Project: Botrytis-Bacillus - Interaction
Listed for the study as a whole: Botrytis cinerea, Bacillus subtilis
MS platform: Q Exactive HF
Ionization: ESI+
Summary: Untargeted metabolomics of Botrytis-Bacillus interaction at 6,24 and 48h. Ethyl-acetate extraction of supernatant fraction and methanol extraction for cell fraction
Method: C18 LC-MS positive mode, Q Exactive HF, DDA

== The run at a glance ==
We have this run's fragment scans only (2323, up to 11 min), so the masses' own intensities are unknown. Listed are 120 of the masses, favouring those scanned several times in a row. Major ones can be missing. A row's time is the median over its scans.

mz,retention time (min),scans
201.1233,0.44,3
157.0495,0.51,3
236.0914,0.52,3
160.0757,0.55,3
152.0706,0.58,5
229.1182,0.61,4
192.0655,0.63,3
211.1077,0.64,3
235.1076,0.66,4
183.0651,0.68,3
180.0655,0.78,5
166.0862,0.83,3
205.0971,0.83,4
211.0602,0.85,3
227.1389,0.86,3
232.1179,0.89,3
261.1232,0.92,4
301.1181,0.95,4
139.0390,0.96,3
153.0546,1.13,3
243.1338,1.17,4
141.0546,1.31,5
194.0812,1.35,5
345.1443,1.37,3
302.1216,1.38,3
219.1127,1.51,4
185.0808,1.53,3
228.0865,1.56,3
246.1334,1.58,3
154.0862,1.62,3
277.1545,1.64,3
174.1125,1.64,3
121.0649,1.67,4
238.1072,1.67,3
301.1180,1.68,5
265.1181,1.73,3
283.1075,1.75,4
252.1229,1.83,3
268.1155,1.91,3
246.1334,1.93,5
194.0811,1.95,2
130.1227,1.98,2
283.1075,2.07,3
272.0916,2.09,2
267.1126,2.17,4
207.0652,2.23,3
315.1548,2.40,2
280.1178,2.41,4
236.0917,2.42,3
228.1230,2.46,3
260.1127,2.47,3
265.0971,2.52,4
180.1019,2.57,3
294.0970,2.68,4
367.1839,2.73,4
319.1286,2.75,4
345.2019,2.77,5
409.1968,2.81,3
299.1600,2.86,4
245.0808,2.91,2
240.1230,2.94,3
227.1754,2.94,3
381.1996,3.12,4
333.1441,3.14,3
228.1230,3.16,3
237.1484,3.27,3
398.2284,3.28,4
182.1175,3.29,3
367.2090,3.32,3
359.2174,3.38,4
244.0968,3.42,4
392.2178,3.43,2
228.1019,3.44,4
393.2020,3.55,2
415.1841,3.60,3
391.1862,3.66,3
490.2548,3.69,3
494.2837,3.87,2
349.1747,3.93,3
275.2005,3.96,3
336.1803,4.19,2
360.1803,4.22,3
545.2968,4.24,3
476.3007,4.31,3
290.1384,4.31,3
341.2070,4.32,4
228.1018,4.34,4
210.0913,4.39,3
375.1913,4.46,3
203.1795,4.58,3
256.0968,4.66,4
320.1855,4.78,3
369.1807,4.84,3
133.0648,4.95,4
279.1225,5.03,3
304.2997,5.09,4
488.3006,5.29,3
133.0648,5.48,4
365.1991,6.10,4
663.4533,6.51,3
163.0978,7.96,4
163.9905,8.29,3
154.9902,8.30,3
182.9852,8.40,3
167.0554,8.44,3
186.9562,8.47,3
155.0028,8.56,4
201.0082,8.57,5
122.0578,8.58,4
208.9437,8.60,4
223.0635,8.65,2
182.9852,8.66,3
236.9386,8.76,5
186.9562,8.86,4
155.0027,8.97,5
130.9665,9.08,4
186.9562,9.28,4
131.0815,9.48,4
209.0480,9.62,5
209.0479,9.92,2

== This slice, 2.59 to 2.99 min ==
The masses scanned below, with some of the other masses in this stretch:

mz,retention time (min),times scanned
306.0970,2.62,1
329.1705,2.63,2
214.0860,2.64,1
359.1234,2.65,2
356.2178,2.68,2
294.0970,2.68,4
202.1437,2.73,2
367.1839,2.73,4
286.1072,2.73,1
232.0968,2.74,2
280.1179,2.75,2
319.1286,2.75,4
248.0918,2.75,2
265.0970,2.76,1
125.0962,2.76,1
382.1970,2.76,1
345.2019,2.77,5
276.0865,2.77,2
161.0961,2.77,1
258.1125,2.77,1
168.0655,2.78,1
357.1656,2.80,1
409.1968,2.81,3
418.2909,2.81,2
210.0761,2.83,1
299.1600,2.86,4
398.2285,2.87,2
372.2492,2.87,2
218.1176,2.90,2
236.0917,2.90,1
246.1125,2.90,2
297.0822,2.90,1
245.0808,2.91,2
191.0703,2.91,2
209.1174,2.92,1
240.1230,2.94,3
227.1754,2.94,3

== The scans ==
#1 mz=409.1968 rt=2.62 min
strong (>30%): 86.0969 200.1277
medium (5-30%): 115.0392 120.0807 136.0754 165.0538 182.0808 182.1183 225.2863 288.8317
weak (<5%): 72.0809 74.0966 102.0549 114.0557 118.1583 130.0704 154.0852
Ion C20H29N2O7+, likely [M+H]+ of C20H28N2O7; structure open. Confidence 0.92. Likely class: Carboxylic acids and derivatives. A better scan would help confirm this.
Peaks:
- 72.0809 C4H10N+
- 74.0966 C4H12N+
- 86.0969 C5H12N+
- 102.0549 C4H8NO2+
- 114.0557 C5H8NO2+
- 115.0392 C5H7O3+
- 120.0807 C8H10N+
- 136.0754 C8H10NO+
- 182.0808 C9H12NO3+
- 182.1183 C10H16NO2+
- 200.1277 C10H18NO3+

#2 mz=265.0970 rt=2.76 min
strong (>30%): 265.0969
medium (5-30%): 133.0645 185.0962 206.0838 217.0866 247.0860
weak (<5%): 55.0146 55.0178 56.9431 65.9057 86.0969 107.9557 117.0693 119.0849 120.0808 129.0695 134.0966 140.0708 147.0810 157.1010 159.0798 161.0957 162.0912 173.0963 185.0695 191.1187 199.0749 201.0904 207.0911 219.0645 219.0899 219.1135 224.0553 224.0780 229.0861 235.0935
Ion C16H13N2O2+, likely [M+H]+ of C16H12N2O2; structure open.

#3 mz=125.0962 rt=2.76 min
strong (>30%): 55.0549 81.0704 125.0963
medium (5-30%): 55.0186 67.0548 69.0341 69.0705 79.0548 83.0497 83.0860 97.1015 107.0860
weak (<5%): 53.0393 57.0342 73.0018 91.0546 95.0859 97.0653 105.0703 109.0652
The ion is C8H13O+. Possibly formed in the source. Confidence 1.00.
Peaks:
- 55.0186 C3H3O+ loss of C5H10
- 55.0549 C4H7+ loss of C4H6O
- 67.0548 C5H7+ loss of C3H6O
- 69.0341 C4H5O+ loss of C4H8
- 69.0705 C5H9+ loss of C3H4O
- 79.0548 C6H7+ loss of C2H6O
- 81.0704 C6H9+ loss of C2H4O
- 83.0497 C5H7O+ loss of C3H6
- 83.0860 C6H11+ loss of C2H2O
- 97.1015 C7H13+ loss of CO
- 107.0860 C8H11+ loss of H2O
- 125.0963 C8H13O+ precursor

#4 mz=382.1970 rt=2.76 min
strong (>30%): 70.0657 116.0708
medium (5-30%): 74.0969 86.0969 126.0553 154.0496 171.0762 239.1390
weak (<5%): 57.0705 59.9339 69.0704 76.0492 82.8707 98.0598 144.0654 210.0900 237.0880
Ion C18H28N3O6+, likely [M+H]+ of C18H27N3O6; structure open. Confidence 0.89.
Peaks:
- 69.0704 C5H9+
- 70.0657 C4H8N+
- 74.0969 C4H12N+
- 86.0969 C5H12N+
- 116.0708 C5H10NO2+
- 126.0553 C6H8NO2+
- 144.0654 C6H10NO3+
- 154.0496 C7H8NO3+
- 171.0762 C7H11N2O3+
- 239.1390 C12H19N2O3+

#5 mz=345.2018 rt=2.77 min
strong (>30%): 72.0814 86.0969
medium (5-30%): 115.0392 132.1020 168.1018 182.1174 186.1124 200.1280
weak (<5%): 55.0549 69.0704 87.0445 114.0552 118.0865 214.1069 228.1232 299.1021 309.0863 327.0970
Ion C16H29N2O6+, likely [M+H]+ of C16H28N2O6; structure open. Confidence 1.00. Likely class: Carboxylic acids and derivatives.
Peaks:
- 69.0704 C5H9+
- 72.0814 C4H10N+
- 86.0969 C5H12N+
- 87.0445 C4H7O2+
- 115.0392 C5H7O3+
- 118.0865 C5H12NO2+
- 132.1020 C6H14NO2+
- 168.1018 C9H14NO2+
- 182.1174 C10H16NO2+
- 186.1124 C9H16NO3+
- 200.1280 C10H18NO3+
- 214.1069 C10H16NO4+

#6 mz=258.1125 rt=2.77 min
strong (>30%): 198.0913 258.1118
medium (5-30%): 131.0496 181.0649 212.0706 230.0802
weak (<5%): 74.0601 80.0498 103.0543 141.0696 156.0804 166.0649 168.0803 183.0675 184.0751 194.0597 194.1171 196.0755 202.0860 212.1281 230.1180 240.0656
The ion is C15H16NO3+. Confidence 0.98.
Peaks:
- 131.0496 C9H7O+
- 181.0649 C13H9O+ loss of C2H7NO2
- 198.0913 C13H12NO+ loss of C2H4O2
- 212.0706 C13H10NO2+ loss of C2H6O
- 258.1118 C15H16NO3+ precursor

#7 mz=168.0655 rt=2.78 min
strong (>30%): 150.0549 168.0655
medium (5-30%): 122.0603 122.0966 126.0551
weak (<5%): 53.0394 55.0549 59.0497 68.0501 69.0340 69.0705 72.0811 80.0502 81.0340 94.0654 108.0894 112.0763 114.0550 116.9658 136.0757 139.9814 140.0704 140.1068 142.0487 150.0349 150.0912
Ion C8H10NO3+, likely [M+H]+ of C8H9NO3; structure open. Confidence 0.97.
Peaks:
- 55.0549 C4H7+
- 68.0501 C4H6N+
- 80.0502 C5H6N+ loss of C3H4O3
- 81.0340 C5H5O+ loss of C3H5NO2
- 94.0654 C6H8N+ loss of C2H2O3
- 122.0603 C7H8NO+ loss of CH2O2
- 126.0551 C6H8NO2+ loss of C2H2O
- 140.0704 C7H10NO2+ loss of CO
- 150.0549 C8H8NO2+ loss of H2O
- 168.0655 C8H10NO3+ precursor

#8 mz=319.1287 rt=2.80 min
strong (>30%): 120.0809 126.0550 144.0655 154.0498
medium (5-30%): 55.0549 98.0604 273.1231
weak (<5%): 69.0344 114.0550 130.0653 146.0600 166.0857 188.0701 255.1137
Ion C16H19N2O5+, likely [M+H]+ of C16H18N2O5; structure open. Confidence 0.98.
Peaks:
- 55.0549 C4H7+
- 98.0604 C5H8NO+
- 120.0809 C8H10N+
- 126.0550 C6H8NO2+
- 144.0655 C6H10NO3+
- 154.0498 C7H8NO3+
- 273.1231 C15H17N2O3+ loss of CH2O2

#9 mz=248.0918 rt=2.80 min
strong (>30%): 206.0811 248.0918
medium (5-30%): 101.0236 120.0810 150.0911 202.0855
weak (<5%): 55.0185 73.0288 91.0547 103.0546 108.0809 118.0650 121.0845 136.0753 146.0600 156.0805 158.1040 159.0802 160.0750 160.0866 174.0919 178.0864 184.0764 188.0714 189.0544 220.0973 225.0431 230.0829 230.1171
Tentative composition C13H14NO4+. Confidence 0.73.
Peaks:
- 101.0236 C4H5O3+
- 120.0810 C8H10N+
- 150.0911 C9H12NO+ loss of C4H2O3
- 206.0811 C11H12NO3+ loss of C2H2O
- 248.0918 C13H14NO4+ precursor

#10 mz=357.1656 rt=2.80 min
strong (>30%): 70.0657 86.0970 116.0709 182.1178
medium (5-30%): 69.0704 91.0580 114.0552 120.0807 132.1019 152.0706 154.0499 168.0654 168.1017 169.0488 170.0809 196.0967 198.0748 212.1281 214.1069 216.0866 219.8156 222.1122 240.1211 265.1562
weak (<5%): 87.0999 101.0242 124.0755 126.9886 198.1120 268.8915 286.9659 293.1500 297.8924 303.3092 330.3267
Ion C16H25N2O7+, likely [M+H]+ of C16H24N2O7; structure open. Confidence 0.91.
Peaks:
- 69.0704 C5H9+
- 70.0657 C4H8N+
- 86.0970 C5H12N+
- 101.0242 C4H5O3+
- 114.0552 C5H8NO2+
- 116.0709 C5H10NO2+
- 120.0807 C8H10N+
- 124.0755 C7H10NO+
- 132.1019 C6H14NO2+
- 152.0706 C8H10NO2+
- 154.0499 C7H8NO3+
- 168.0654 C8H10NO3+
- 168.1017 C9H14NO2+
- 169.0488 C8H9O4+
- 170.0809 C8H12NO3+
- 182.1178 C10H16NO2+
- 196.0967 C10H14NO3+
- 212.1281 C11H18NO3+
- 214.1069 C10H16NO4+
- 216.0866 C9H14NO5+
- 222.1122 C12H16NO3+

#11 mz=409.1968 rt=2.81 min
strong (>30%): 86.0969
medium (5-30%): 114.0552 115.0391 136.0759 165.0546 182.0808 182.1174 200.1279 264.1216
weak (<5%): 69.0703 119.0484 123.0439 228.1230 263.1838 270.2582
Ion C20H29N2O7+, likely [M+H]+ of C20H28N2O7; structure open. Confidence 0.95.
Peaks:
- 86.0969 C5H12N+
- 114.0552 C5H8NO2+
- 115.0391 C5H7O3+
- 136.0759 C8H10NO+
- 165.0546 C9H9O3+
- 182.0808 C9H12NO3+
- 182.1174 C10H16NO2+
- 200.1279 C10H18NO3+

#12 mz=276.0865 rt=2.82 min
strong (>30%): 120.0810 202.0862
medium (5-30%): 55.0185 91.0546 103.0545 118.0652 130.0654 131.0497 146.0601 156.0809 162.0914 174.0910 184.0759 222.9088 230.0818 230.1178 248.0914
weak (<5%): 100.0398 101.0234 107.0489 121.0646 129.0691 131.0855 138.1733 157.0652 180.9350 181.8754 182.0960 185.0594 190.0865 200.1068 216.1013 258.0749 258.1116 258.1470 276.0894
The ion is C14H14NO5+. Confidence 1.00.
Peaks:
- 55.0185 C3H3O+
- 91.0546 C7H7+
- 100.0398 C4H6NO2+
- 101.0234 C4H5O3+
- 103.0545 C8H7+
- 118.0652 C8H8N+
- 120.0810 C8H10N+
- 130.0654 C9H8N+
- 131.0497 C9H7O+
- 146.0601 C9H8NO+
- 156.0809 C11H10N+
- 157.0652 C11H9O+
- 162.0914 C10H12NO+
- 174.0910 C11H12NO+
- 184.0759 C12H10NO+ loss of C2H4O4
- 202.0862 C12H12NO2+ loss of C2H2O3
- 230.0818 C13H12NO3+ loss of CH2O2
- 248.0914 C13H14NO4+ loss of CO
- 276.0894 C14H14NO5+ precursor

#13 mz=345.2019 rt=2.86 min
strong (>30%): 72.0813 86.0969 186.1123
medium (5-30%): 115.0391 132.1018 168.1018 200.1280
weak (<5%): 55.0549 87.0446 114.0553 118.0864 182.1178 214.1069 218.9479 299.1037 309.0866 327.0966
Ion C16H29N2O6+, likely [M+H]+ of C16H28N2O6; structure open. Confidence 0.99. Likely class: Carboxylic acids and derivatives.
Peaks:
- 72.0813 C4H10N+
- 86.0969 C5H12N+
- 115.0391 C5H7O3+
- 132.1018 C6H14NO2+
- 168.1018 C9H14NO2+
- 186.1123 C9H16NO3+
- 200.1280 C10H18NO3+
- 214.1069 C10H16NO4+

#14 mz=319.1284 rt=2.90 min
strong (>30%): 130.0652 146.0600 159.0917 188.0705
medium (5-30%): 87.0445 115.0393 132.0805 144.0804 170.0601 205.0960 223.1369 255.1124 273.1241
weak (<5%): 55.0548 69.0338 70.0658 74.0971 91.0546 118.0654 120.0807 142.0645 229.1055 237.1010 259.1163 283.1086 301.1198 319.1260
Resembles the [M+H]+ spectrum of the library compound (CCC(=O)NC(Cc1c[nH]c2ccccc12)C(=O)O, m/z 261.1234); the precursor differs by +C2H2O2. Formula C16H18N2O5, [M+H]+. Treat the relationship as a lead only.
Peaks:
- 115.0393 C5H7O3+
- 118.0654 C8H8N+
- 130.0652 C9H8N+
- 132.0805 C9H10N+
- 142.0645 C10H8N+
- 144.0804 C10H10N+
- 146.0600 C9H8NO+
- 159.0917 C10H11N2+
- 170.0601 C11H8NO+
- 188.0705 C11H10NO2+
- 255.1124 C15H15N2O2+ loss of CH2O2 + H2O
- 273.1241 C15H17N2O3+ loss of CH2O2
- 283.1086 C16H15N2O3+ loss of 2 H2O
- 301.1198 C16H17N2O4+ loss of H2O
- 319.1260 C16H19N2O5+ precursor

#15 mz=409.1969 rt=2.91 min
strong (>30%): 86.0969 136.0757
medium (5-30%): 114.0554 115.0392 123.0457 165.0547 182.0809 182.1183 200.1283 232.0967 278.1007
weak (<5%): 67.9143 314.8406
Ion C20H29N2O7+, likely [M+H]+ of C20H28N2O7; structure open. Confidence 0.96. Likely class: Carboxylic acids and derivatives.
Peaks:
- 86.0969 C5H12N+
- 114.0554 C5H8NO2+
- 115.0392 C5H7O3+
- 136.0757 C8H10NO+
- 165.0547 C9H9O3+
- 182.0809 C9H12NO3+
- 182.1183 C10H16NO2+
- 200.1283 C10H18NO3+
- 232.0967 C13H14NO3+

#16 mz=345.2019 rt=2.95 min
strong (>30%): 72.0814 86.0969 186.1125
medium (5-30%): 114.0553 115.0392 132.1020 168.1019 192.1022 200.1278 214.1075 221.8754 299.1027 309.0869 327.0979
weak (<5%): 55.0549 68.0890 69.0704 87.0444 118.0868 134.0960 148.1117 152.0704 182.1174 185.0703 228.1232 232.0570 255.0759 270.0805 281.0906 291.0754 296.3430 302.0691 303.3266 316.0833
Ion C16H29N2O6+, likely [M+H]+ of C16H28N2O6; structure open. Confidence 0.98.
Peaks:
- 55.0549 C4H7+
- 72.0814 C4H10N+
- 86.0969 C5H12N+
- 114.0553 C5H8NO2+
- 115.0392 C5H7O3+
- 132.1020 C6H14NO2+
- 168.1019 C9H14NO2+
- 186.1125 C9H16NO3+
- 200.1278 C10H18NO3+
- 214.1075 C10H16NO4+

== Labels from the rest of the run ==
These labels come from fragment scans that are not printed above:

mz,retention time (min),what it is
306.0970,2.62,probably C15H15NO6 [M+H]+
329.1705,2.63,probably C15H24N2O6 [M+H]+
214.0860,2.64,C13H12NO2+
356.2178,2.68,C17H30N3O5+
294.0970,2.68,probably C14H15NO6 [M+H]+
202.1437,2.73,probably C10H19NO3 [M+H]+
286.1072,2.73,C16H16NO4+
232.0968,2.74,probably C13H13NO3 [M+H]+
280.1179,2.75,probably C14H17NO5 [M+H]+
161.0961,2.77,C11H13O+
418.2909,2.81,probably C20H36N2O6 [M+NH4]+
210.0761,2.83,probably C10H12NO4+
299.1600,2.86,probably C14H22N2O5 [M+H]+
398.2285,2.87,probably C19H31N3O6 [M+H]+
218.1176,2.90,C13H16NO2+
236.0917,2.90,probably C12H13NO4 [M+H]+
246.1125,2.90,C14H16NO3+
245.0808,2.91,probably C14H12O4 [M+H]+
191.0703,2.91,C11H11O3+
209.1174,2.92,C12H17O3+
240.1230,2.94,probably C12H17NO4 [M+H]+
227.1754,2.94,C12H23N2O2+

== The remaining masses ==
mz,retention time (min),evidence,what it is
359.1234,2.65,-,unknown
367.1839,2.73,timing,probably [M+Na]+ of the molecule that gives 345.2019 (C16H28N2O6)
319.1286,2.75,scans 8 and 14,probably C16H18N2O5 [M+H]+
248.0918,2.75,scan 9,tentatively C13H14NO4+
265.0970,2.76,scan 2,probably C16H12N2O2 [M+H]+
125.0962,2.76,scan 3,C8H13O+
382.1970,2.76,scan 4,probably C18H27N3O6 [M+H]+
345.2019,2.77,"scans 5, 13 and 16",probably C16H28N2O6 [M+H]+
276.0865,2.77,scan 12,C14H14NO5+
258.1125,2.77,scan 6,C15H16NO3+
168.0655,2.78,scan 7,probably C8H9NO3 [M+H]+
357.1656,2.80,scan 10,probably C16H24N2O7 [M+H]+
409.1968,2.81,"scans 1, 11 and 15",probably C20H28N2O7 [M+H]+
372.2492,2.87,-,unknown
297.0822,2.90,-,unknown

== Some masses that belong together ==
- At 2.77 min, 2 masses probably come from one molecule, C16H28N2O6: 345.2019 [M+H]+ and 367.1839 [M+Na]+.